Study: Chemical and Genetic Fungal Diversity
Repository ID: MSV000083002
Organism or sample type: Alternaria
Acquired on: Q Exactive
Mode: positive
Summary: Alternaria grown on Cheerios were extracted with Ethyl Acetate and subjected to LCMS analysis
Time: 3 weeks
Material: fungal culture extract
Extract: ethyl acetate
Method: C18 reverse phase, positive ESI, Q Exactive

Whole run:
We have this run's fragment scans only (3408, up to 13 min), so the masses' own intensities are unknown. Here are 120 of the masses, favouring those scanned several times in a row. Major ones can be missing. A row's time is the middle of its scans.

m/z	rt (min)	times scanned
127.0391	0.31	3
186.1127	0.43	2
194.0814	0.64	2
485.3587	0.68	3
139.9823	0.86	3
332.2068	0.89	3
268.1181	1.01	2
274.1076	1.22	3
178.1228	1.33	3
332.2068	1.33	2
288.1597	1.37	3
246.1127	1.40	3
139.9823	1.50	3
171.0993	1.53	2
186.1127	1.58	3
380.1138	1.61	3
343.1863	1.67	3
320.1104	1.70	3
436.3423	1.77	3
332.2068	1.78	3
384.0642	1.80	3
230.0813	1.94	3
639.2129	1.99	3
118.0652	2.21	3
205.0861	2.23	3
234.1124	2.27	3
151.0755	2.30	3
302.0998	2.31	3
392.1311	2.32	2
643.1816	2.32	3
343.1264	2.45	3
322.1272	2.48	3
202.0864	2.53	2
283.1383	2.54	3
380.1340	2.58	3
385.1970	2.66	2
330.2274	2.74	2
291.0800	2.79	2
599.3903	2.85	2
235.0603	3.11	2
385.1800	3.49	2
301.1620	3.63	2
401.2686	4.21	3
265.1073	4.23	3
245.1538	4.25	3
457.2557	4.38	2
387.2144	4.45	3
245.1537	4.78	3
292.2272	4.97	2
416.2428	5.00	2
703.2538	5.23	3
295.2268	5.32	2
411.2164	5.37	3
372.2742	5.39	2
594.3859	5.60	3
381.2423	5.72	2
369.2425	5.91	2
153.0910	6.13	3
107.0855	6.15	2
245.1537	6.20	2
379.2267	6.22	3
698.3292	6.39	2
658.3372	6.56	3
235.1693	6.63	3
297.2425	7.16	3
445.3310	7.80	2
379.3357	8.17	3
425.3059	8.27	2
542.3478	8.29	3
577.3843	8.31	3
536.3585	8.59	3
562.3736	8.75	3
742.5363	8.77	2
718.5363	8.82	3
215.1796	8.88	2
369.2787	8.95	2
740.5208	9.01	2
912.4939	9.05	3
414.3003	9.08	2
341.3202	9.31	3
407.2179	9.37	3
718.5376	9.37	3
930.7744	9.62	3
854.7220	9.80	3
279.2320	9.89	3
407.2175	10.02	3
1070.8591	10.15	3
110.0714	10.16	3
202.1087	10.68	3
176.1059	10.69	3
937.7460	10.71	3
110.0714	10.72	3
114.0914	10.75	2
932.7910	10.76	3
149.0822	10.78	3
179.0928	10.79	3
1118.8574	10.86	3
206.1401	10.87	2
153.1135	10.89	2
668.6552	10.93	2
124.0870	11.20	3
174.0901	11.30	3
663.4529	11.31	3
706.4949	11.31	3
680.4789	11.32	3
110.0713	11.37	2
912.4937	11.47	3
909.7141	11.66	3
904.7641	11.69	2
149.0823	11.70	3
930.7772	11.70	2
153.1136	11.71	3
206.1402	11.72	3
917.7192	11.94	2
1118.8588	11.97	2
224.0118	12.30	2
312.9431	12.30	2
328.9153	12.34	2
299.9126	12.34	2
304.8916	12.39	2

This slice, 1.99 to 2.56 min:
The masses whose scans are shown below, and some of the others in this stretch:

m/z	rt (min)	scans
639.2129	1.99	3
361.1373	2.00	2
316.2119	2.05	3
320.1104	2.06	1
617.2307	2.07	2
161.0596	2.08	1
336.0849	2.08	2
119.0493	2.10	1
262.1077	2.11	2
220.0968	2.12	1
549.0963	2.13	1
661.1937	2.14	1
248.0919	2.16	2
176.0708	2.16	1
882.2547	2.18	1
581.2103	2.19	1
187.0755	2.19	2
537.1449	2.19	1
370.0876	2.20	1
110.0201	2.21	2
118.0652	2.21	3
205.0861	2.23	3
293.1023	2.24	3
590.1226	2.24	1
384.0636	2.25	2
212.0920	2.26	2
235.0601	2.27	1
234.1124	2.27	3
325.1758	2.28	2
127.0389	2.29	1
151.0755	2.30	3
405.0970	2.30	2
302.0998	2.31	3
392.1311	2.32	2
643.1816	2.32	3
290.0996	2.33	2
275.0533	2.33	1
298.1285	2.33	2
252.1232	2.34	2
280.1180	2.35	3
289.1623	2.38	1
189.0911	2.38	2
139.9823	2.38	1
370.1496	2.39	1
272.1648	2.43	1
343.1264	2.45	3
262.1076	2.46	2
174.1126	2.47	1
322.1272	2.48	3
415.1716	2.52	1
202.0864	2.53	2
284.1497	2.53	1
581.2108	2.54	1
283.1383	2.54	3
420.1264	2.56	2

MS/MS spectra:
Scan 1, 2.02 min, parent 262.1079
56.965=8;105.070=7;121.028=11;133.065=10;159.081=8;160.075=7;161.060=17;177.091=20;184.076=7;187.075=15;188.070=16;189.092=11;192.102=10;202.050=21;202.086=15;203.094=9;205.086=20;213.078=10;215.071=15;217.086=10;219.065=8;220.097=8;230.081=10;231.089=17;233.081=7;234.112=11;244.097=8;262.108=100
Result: Formula only (level 4): C14H15NO4, [M+H]+.
Fragment ions:
- m/z 105.070 C8H9+ (C6H7NO4 lost)
- m/z 121.028 C7H5O2+ (C7H11NO2 lost)
- m/z 133.065 C9H9O+ (C5H7NO3 lost)
- m/z 159.081 C11H11O+ (C3H5NO3 lost)
- m/z 160.075 C10H10NO+ (C4H6O3 lost)
- m/z 161.060 C10H9O2+ (C4H7NO2 lost)
- m/z 177.091 C11H13O2+ (C3H3NO2 lost)
- m/z 184.076 C12H10NO+ (C2H6O3 lost)
- m/z 187.075 C12H11O2+ (C2H5NO2 lost)
- m/z 188.070 C11H10NO2+ (C3H6O2 lost)
- m/z 189.092 C12H13O2+ (C2H3NO2 lost)
- m/z 192.102 C11H14NO2+ (C3H2O2 lost)
- m/z 202.050 C11H8NO3+ (C3H8O lost)
- m/z 202.086 C12H12NO2+ (C2H4O2 lost)
- m/z 203.094 C12H13NO2+•
- m/z 205.086 C12H13O3+ (C2H3NO lost)
- m/z 213.078 C13H11NO2+•
- m/z 215.071 C13H11O3+ (CH5NO lost)
- m/z 217.086 C13H13O3+ (CH3NO lost)
- m/z 219.065 C12H11O4+ (C2H5N lost)
- m/z 220.097 C12H14NO3+ (C2H2O lost)
- m/z 230.081 C13H12NO3+ (CH4O lost)
- m/z 231.089 C13H13NO3+•
- m/z 233.081 C13H13O4+ (CH3N lost)
- m/z 234.112 C13H16NO3+ (CO lost)
- m/z 244.097 C14H14NO3+ (H2O lost)
- m/z 262.108 C14H16NO4+ precursor

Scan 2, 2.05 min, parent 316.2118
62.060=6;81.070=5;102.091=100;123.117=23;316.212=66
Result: Ion C16H30NO5+, likely [M+H]+ of C16H29NO5; structure open. (p = 0.92).
Fragment ions:
- m/z 62.060 C2H8NO+
- m/z 81.070 C6H9+
- m/z 102.091 C5H12NO+
- m/z 123.117 C9H15+ (C7H15NO5 lost)
- m/z 316.212 C16H30NO5+ precursor
Candidates for C16H29NO5 [M+H]+, with the chance of each:
- COC(=O)CCC(=O)OCCN1C(C)(C)CC(O)CC1(C)C, p=0.11
- CC1(C)CC(OC(=O)CCCC(=O)O)CC(C)(C)N1CCO (in silico), p=0.03
- COC(=O)CCC(=O)OC1CC(C)(C)N(CCO)C(C)(C)C1 (in silico), p=0.03
- something else, p=0.83

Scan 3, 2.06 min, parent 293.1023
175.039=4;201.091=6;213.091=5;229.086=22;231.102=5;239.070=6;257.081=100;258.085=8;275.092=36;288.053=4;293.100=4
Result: Altenuene, C15H16O6, [M+H]+, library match (level 2). SMILES COc1cc(O)c2c(c1)C1=CC(O)C(O)CC1(C)OC2=O.
Fragment ions:
- m/z 201.091 C13H13O2+ (C2H4O4 lost)
- m/z 213.091 C14H13O2+ (CH4O4 lost)
- m/z 229.086 C14H13O3+ (CH2O2 + H2O lost)
- m/z 231.102 C14H15O3+ (CH2O3 lost)
- m/z 239.070 C15H11O3+ (3 H2O lost)
- m/z 257.081 C15H13O4+ (2 H2O lost)
- m/z 275.092 C15H15O5+ (H2O lost)
- m/z 293.100 C15H17O6+ precursor

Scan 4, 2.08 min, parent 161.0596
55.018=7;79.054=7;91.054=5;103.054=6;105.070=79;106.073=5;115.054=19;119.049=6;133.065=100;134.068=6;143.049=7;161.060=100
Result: Ion formula C10H9O2+; adduct and structure open. (p = 1.00).
Fragment ions:
- m/z 55.018 C3H3O+ (C7H6O lost)
- m/z 79.054 C6H7+ (C4H2O2 lost)
- m/z 91.054 C7H7+ (C3H2O2 lost)
- m/z 103.054 C8H7+ (C2H2O2 lost)
- m/z 105.070 C8H9+ (C2O2 lost)
- m/z 115.054 C9H7+ (CH2O2 lost)
- m/z 119.049 C8H7O+ (C2H2O lost)
- m/z 133.065 C9H9O+ (CO lost)
- m/z 143.049 C10H7O+ (H2O lost)
- m/z 161.060 C10H9O2+ precursor

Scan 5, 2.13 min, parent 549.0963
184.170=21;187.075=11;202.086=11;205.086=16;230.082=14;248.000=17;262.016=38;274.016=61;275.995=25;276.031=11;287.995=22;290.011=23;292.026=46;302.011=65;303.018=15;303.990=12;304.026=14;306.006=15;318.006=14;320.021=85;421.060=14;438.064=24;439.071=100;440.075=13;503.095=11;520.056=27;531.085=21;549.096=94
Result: Tentative formulas, best first: C21H22N2NaO14+ 0.11. Neutral losses: H2O to 531.085.

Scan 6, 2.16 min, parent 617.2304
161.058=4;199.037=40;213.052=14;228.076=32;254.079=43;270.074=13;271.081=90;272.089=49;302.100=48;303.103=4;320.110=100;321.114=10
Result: Ion formula probably C28H38N2NaO12+. (p = 0.64).
Fragment ions:
- m/z 161.058 C8H10NaO2+
- m/z 199.037 C10H8NaO3+
- m/z 213.052 C11H10NaO3+
- m/z 228.076 C12H13NaO3+•
- m/z 254.079 C13H13NNaO3+
- m/z 270.074 C13H13NNaO4+
- m/z 271.081 C12H15O7+
- m/z 272.089 C13H15NNaO4+
- m/z 302.100 C14H17NNaO5+
- m/z 320.110 C14H19NNaO6+

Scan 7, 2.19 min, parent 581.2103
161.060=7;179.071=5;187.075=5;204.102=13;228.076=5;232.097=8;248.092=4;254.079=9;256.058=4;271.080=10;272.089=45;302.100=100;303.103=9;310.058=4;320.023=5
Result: Ion formula C28H34N2NaO10+; adduct and structure open. This ion alone may not settle the call. (p = 0.97).
Fragment ions:
- m/z 161.060 C10H9O2+
- m/z 179.071 C10H11O3+
- m/z 187.075 C12H11O2+
- m/z 204.102 C12H14NO2+
- m/z 232.097 C13H14NO3+
- m/z 248.092 C13H14NO4+
- m/z 254.079 C13H13NNaO3+
- m/z 256.058 C12H11NNaO4+
- m/z 271.080 C12H15O7+
- m/z 272.089 C13H15NNaO4+
- m/z 302.100 C14H17NNaO5+

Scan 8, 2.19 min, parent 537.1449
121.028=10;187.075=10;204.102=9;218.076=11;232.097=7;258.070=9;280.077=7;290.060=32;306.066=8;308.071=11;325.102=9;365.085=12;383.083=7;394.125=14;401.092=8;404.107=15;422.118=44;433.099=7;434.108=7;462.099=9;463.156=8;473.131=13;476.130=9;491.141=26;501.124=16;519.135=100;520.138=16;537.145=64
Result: C21H20F3N8O6+ fits the precursor's mass; [M+H]+ of C21H19F3N8O6. Structure not assigned.
Fragment ions:
- m/z 121.028 C7H5O2+
- m/z 258.070 C7H11F3N3O4+
- m/z 433.099 C17H12F3N8O3+ (C4H8O3 lost)
- m/z 434.108 C19H15F3N5O4+ (C2H5N3O2 lost)
- m/z 462.099 C18H14F2N7O6+ (C3H6FN lost)
- m/z 473.131 C19H18FN8O6+ (C2H2F2 lost)
- m/z 476.130 C20H17F3N7O4+ (CH3NO2 lost)
- m/z 491.141 C20H18F3N8O4+ (CH2O2 lost)
- m/z 501.124 C21H16F3N8O4+ (2 H2O lost)
- m/z 519.135 C21H18F3N8O5+ (H2O lost)
- m/z 537.145 C21H20F3N8O6+ precursor

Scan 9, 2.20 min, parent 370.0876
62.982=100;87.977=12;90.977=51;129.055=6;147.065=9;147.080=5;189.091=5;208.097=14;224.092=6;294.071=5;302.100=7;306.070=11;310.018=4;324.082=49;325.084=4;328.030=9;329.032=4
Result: Neutral losses: CH2O2 to 324.082. Low-mass fragments fit 147.065 C6H11O4+, 129.055 C6H9O3+.

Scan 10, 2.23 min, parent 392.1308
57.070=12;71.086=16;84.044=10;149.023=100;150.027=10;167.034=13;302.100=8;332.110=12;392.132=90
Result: Tentative formulas, best first: C15H26N3O5S2+ 0.40. Neutral losses: C2H4O2 to 332.110. Low-mass fragments fit 84.044 C4H6NO+, 71.086 C5H11+, 57.070 C4H9+.

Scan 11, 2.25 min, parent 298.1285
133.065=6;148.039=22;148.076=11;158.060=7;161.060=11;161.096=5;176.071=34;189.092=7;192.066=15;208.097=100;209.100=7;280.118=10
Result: [M+H]+ of C14H19NO6; best candidate, uncertain: Triticone E, CCC=C1C=CC(=O)C(O)C12C(=O)N(OC)C(C)(O)C2O. (p = 0.53).
Fragment ions:
- m/z 133.065 C9H9O+ (C5H11NO5 lost)
- m/z 148.039 C8H6NO2+ (C6H14O4 lost)
- m/z 148.076 C9H10NO+ (C5H10O5 lost)
- m/z 158.060 C10H8NO+
- m/z 161.060 C10H9O2+ (C4H11NO4 lost)
- m/z 161.096 C11H13O+ (C3H7NO5 lost)
- m/z 176.071 C10H10NO2+ (C4H10O4 lost)
- m/z 189.092 C12H13O2+ (C2H7NO4 lost)
- m/z 192.066 C10H10NO3+ (C4H10O3 lost)
- m/z 208.097 C11H14NO3+ (C3H6O3 lost)
- m/z 280.118 C14H18NO5+ (H2O lost)
Candidates for C14H19NO6 [M+H]+, with the chance of each:
- Triticone E, CCC=C1C=CC(=O)C(O)C12C(=O)N(OC)C(C)(O)C2O, p=0.53
- something else, p=0.47

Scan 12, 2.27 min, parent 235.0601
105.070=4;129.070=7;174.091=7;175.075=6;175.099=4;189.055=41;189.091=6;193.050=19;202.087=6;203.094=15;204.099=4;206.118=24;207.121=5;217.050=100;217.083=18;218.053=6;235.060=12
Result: Ion C12H11O5+, likely [M+H]+ of C12H10O5; structure open. A better scan would help confirm this. (p = 0.75).
Fragment ions:
- m/z 105.070 C8H9+ (C4H2O5 lost)
- m/z 129.070 C10H9+ (C2H2O5 lost)
- m/z 189.055 C11H9O3+ (CH2O2 lost)
- m/z 193.050 C10H9O4+ (C2H2O lost)
- m/z 217.050 C12H9O4+ (H2O lost)
- m/z 235.060 C12H11O5+ precursor

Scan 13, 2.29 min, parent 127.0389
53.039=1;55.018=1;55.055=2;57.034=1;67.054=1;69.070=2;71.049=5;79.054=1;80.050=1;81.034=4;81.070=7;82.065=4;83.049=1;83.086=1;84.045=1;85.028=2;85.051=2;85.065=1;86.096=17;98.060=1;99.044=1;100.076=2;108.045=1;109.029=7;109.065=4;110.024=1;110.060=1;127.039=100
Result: Neutral losses: H2O to 109.029, C2H2O to 85.028, CH2O2 to 81.034. Low-mass fragments fit 109.029 C6H5O2+, 99.044 C5H7O2+, 85.028 C4H5O2+, 81.034 C5H5O+, 79.054 C6H7+, 71.049 C4H7O+, 57.034 C3H5O+, 55.055 C4H7+, 55.018 C3H3O+, 53.039 C4H5+.

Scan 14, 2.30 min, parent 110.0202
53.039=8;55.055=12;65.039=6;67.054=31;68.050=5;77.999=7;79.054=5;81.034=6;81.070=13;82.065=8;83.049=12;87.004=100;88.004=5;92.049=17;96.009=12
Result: Low-mass fragments fit 65.039 C5H5+.

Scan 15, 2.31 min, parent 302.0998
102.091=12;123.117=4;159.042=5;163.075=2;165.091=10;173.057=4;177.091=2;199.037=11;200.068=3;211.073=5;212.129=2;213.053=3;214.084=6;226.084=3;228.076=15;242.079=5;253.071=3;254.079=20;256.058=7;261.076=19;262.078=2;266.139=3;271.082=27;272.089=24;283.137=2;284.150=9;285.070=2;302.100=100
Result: Ion C14H17NNaO5+, likely [M+Na]+ of C14H17NO5; structure open. (p = 0.96).
Fragment ions:
- m/z 102.091 C5H12NO+
- m/z 123.117 C9H15+ (C5H2NNaO5 lost)
- m/z 159.042 C8H8NaO2+ (C6H9NO3 lost)
- m/z 163.075 C10H11O2+ (C4H6NNaO3 lost)
- m/z 165.091 C10H13O2+ (C4H4NNaO3 lost)
- m/z 173.057 C9H10NaO2+ (C5H7NO3 lost)
- m/z 177.091 C11H13O2+ (C3H4NNaO3 lost)
- m/z 199.037 C10H8NaO3+ (C4H9NO2 lost)
- m/z 200.068 C10H11NNaO2+ (C4H6O3 lost)
- m/z 211.073 C12H12NaO2+ (C2H5NO3 lost)
- m/z 213.053 C11H10NaO3+ (C3H7NO2 lost)
- m/z 214.084 C11H13NNaO2+ (C3H4O3 lost)
- m/z 226.084 C12H13NNaO2+ (C2H4O3 lost)
- m/z 228.076 C12H13NaO3+•
- m/z 242.079 C12H13NNaO3+ (C2H4O2 lost)
- m/z 254.079 C13H13NNaO3+ (CH4O2 lost)
- m/z 256.058 C12H11NNaO4+ (C2H6O lost)
- m/z 261.076 C14H13O5+
- m/z 271.082 C13H14NNaO4+•
- m/z 272.089 C13H15NNaO4+ (CH2O lost)
- m/z 302.100 C14H17NNaO5+ precursor
Candidates for C14H17NO5 [M+Na]+, with the chance of each:
- C=C1C(O)C2(C(=O)N1OC)C(=CCC)C=CC(=O)C2O, p=0.24
- CCC=C1C=CC(=O)C(O)C12C(=O)N(OC)C1(C)OC21, p=0.08
- C=C1C2OC3(O)CC4OC3C2(C(=O)N1OC)C4C=CC, p=0.03
- something else, p=0.65

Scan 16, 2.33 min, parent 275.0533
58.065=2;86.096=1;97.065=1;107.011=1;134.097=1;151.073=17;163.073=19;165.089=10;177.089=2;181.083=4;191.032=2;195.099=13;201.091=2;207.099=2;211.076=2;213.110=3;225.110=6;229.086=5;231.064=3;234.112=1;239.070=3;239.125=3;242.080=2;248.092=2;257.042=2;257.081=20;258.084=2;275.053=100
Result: Ion formula C12H12NaO6+; adduct and structure open. This ion alone may not settle the call.

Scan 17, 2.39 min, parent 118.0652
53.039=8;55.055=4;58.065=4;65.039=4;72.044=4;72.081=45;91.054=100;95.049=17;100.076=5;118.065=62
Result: Ion formula C8H8N+; adduct and structure open. (p = 1.00).
Fragment ions:
- m/z 53.039 C4H5+ (C4H3N lost)
- m/z 65.039 C5H5+ (C3H3N lost)
- m/z 91.054 C7H7+ (HCN lost)
- m/z 118.065 C8H8N+ precursor

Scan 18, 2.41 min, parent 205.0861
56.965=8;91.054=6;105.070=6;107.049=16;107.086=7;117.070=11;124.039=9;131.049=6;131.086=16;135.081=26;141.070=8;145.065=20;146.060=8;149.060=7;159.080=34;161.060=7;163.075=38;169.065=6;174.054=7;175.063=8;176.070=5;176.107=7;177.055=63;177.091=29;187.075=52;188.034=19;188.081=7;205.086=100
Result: Ion formula C12H13O3+; adduct and structure open. (p = 1.00).
Fragment ions:
- m/z 91.054 C7H7+ (C5H6O3 lost)
- m/z 105.070 C8H9+ (C4H4O3 lost)
- m/z 107.049 C7H7O+ (C5H6O2 lost)
- m/z 107.086 C8H11+ (C4H2O3 lost)
- m/z 117.070 C9H9+ (C3H4O3 lost)
- m/z 131.049 C9H7O+ (C3H6O2 lost)
- m/z 131.086 C10H11+ (C2H2O3 lost)
- m/z 135.081 C9H11O+ (C3H2O2 lost)
- m/z 141.070 C11H9+ (CH2O2 + H2O lost)
- m/z 145.065 C10H9O+ (C2H4O2 lost)
- m/z 149.060 C9H9O2+ (C3H4O lost)
- m/z 159.080 C11H11O+ (CH2O2 lost)
- m/z 161.060 C10H9O2+ (C2H4O lost)
- m/z 163.075 C10H11O2+ (C2H2O lost)
- m/z 169.065 C12H9O+ (2 H2O lost)
- m/z 177.055 C10H9O3+ (C2H4 lost)
- m/z 177.091 C11H13O2+ (CO lost)
- m/z 187.075 C12H11O2+ (H2O lost)
- m/z 205.086 C12H13O3+ precursor

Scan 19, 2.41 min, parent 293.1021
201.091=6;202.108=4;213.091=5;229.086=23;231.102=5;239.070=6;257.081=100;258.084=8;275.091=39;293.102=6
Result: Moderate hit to Altenuene, COc1cc(O)c2c(c1)C1=CC(O)C(O)CC1(C)OC2=O; C15H16O6 as [M+H]+. The formula is firmer than the structure.
Fragment ions:
- m/z 213.091 C14H13O2+ (CH4O4 lost)
- m/z 229.086 C14H13O3+ (CH2O2 + H2O lost)
- m/z 231.102 C14H15O3+ (CH2O3 lost)
- m/z 239.070 C15H11O3+ (3 H2O lost)
- m/z 257.081 C15H13O4+ (2 H2O lost)
- m/z 275.091 C15H15O5+ (H2O lost)
- m/z 293.102 C15H17O6+ precursor

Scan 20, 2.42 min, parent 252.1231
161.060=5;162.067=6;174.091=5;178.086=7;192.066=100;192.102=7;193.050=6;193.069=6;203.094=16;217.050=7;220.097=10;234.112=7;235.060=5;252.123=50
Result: Ion formula C13H18NO4+; adduct and structure open. (p = 0.99).
Fragment ions:
- m/z 161.060 C10H9O2+ (C3H9NO2 lost)
- m/z 174.091 C11H12NO+ (C2H6O3 lost)
- m/z 178.086 C10H12NO2+ (C3H6O2 lost)
- m/z 192.066 C10H10NO3+ (C3H8O lost)
- m/z 192.102 C11H14NO2+ (C2H4O2 lost)
- m/z 193.050 C10H9O4+ (C3H9N lost)
- m/z 203.094 C12H13NO2+•
- m/z 220.097 C12H14NO3+ (CH4O lost)
- m/z 234.112 C13H16NO3+ (H2O lost)
- m/z 252.123 C13H18NO4+ precursor

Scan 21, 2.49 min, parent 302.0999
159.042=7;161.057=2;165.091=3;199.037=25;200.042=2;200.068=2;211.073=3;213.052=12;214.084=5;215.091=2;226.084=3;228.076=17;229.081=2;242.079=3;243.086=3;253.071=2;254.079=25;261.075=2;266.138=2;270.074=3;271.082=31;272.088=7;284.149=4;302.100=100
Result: Ion C14H17NNaO5+, likely [M+Na]+ of C14H17NO5; structure open. (p = 0.96).
Fragment ions:
- m/z 159.042 C8H8NaO2+ (C6H9NO3 lost)
- m/z 161.057 C8H10NaO2+ (C6H7NO3 lost)
- m/z 165.091 C10H13O2+ (C4H4NNaO3 lost)
- m/z 199.037 C10H8NaO3+ (C4H9NO2 lost)
- m/z 200.068 C10H11NNaO2+ (C4H6O3 lost)
- m/z 211.073 C12H12NaO2+ (C2H5NO3 lost)
- m/z 213.052 C11H10NaO3+ (C3H7NO2 lost)
- m/z 214.084 C11H13NNaO2+ (C3H4O3 lost)
- m/z 215.091 C10H15O5+ (C4H2NNa lost)
- m/z 226.084 C12H13NNaO2+ (C2H4O3 lost)
- m/z 228.076 C12H13NaO3+•
- m/z 242.079 C12H13NNaO3+ (C2H4O2 lost)
- m/z 254.079 C13H13NNaO3+ (CH4O2 lost)
- m/z 261.075 C14H13O5+
- m/z 270.074 C13H13NNaO4+ (CH4O lost)
- m/z 271.082 C13H14NNaO4+•
- m/z 272.088 C13H15NNaO4+ (CH2O lost)
- m/z 302.100 C14H17NNaO5+ precursor
Candidates for C14H17NO5 [M+Na]+, with the chance of each:
- C=C1C(O)C2(C(=O)N1OC)C(=CCC)C=CC(=O)C2O, p=0.24
- CCC=C1C=CC(=O)C(O)C12C(=O)N(OC)C1(C)OC21, p=0.08
- C=C1C2OC3(O)CC4OC3C2(C(=O)N1OC)C4C=CC, p=0.03
- something else, p=0.65

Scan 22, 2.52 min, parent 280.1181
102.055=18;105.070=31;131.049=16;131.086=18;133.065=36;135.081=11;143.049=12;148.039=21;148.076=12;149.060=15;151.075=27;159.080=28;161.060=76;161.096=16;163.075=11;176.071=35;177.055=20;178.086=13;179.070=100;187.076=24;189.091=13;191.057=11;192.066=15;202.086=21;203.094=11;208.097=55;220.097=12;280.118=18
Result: Ion formula C14H18NO5+; adduct and structure open. (p = 0.99).
Fragment ions:
- m/z 102.055 C4H8NO2+ (C10H10O3 lost)
- m/z 105.070 C8H9+ (C6H9NO5 lost)
- m/z 131.049 C9H7O+ (C5H11NO4 lost)
- m/z 131.086 C10H11+ (C4H7NO5 lost)
- m/z 133.065 C9H9O+ (C5H9NO4 lost)
- m/z 135.081 C9H11O+ (C5H7NO4 lost)
- m/z 143.049 C10H7O+ (C4H11NO4 lost)
- m/z 148.039 C8H6NO2+ (C6H12O3 lost)
- m/z 148.076 C9H10NO+ (C5H8O4 lost)
- m/z 149.060 C9H9O2+ (C5H9NO3 lost)
- m/z 151.075 C9H11O2+ (C5H7NO3 lost)
- m/z 159.080 C11H11O+ (C3H7NO4 lost)
- m/z 161.060 C10H9O2+ (C4H9NO3 lost)
- m/z 161.096 C11H13O+ (C3H5NO4 lost)
- m/z 163.075 C10H11O2+ (C4H7NO3 lost)
- m/z 176.071 C10H10NO2+ (C4H8O3 lost)
- m/z 177.055 C10H9O3+ (C4H9NO2 lost)
- m/z 178.086 C10H12NO2+ (C4H6O3 lost)
- m/z 179.070 C10H11O3+ (C4H7NO2 lost)
- m/z 187.076 C12H11O2+ (C2H7NO3 lost)
- m/z 189.091 C12H13O2+ (C2H5NO3 lost)
- m/z 191.057 C10H9NO3+•
- m/z 192.066 C10H10NO3+ (C4H8O2 lost)
- m/z 202.086 C12H12NO2+ (C2H6O3 lost)
- m/z 203.094 C12H13NO2+•
- m/z 208.097 C11H14NO3+ (C3H4O2 lost)
- m/z 220.097 C12H14NO3+ (C2H4O2 lost)
- m/z 280.118 C14H18NO5+ precursor

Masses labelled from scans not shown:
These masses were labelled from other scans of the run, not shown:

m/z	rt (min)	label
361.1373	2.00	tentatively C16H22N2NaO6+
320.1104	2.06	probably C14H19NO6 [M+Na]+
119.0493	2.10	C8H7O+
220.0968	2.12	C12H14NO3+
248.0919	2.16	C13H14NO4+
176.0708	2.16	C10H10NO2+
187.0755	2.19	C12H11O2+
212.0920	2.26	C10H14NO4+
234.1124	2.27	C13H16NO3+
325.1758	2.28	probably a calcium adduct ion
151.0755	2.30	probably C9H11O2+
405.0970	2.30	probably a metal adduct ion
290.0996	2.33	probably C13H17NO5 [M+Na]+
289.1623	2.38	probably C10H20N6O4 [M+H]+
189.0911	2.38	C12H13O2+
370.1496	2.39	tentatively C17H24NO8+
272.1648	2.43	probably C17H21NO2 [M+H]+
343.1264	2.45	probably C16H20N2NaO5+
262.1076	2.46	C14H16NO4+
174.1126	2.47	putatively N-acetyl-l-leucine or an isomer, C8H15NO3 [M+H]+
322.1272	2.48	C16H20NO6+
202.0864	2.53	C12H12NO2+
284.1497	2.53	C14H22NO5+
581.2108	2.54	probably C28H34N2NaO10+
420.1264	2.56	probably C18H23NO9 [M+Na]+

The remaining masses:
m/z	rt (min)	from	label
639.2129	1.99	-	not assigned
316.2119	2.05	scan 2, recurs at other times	probably C16H29NO5 [M+H]+ (perhaps background, or a peak's tail)
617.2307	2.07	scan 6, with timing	probably [2M+Na]+ of the molecule that gives 320.1104 (C14H19NO6)
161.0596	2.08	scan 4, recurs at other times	C10H9O2+ (perhaps background, or a peak's tail)
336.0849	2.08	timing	probably [M+K]+ of the molecule that gives 320.1104 (C14H19NO6)
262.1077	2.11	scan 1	probably C14H15NO4 [M+H]+
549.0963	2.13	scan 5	not assigned
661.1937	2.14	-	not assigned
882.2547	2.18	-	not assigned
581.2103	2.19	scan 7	probably C28H34N2NaO10+
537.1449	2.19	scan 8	probably C21H19F3N8O6 [M+H]+
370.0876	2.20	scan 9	not assigned
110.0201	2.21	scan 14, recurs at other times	not assigned (perhaps background, or a peak's tail)
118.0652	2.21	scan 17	C8H8N+
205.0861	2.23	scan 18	C12H13O3+
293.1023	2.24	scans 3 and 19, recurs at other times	putatively Altenuene, C15H16O6 [M+H]+ (perhaps background, or a peak's tail)
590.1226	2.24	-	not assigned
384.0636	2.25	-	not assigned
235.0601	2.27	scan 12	probably C12H10O5 [M+H]+
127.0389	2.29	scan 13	not assigned
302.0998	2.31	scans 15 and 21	probably C14H17NO5 [M+Na]+
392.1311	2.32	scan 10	not assigned
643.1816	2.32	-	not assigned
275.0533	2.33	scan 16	probably C12H12NaO6+
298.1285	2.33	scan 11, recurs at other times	tentatively Triticone E, C14H19NO6 [M+H]+ (perhaps background, or a peak's tail)
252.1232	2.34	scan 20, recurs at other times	C13H18NO4+ (perhaps background, or a peak's tail)
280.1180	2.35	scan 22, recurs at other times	C14H18NO5+ (perhaps background, or a peak's tail)
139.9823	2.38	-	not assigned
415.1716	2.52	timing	probably [M+NH4]+ of the molecule that gives 420.1264 (C18H23NO9)
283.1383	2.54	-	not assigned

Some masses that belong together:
- At 2.06 min, 3 masses probably come from one molecule, C14H19NO6: 320.1104 [M+Na]+, 336.0849 [M+K]+ and 617.2307 [2M+Na]+.
- At 2.56 min, 2 masses probably come from one molecule, C18H23NO9: 420.1264 [M+Na]+ and 415.1716 [M+NH4]+.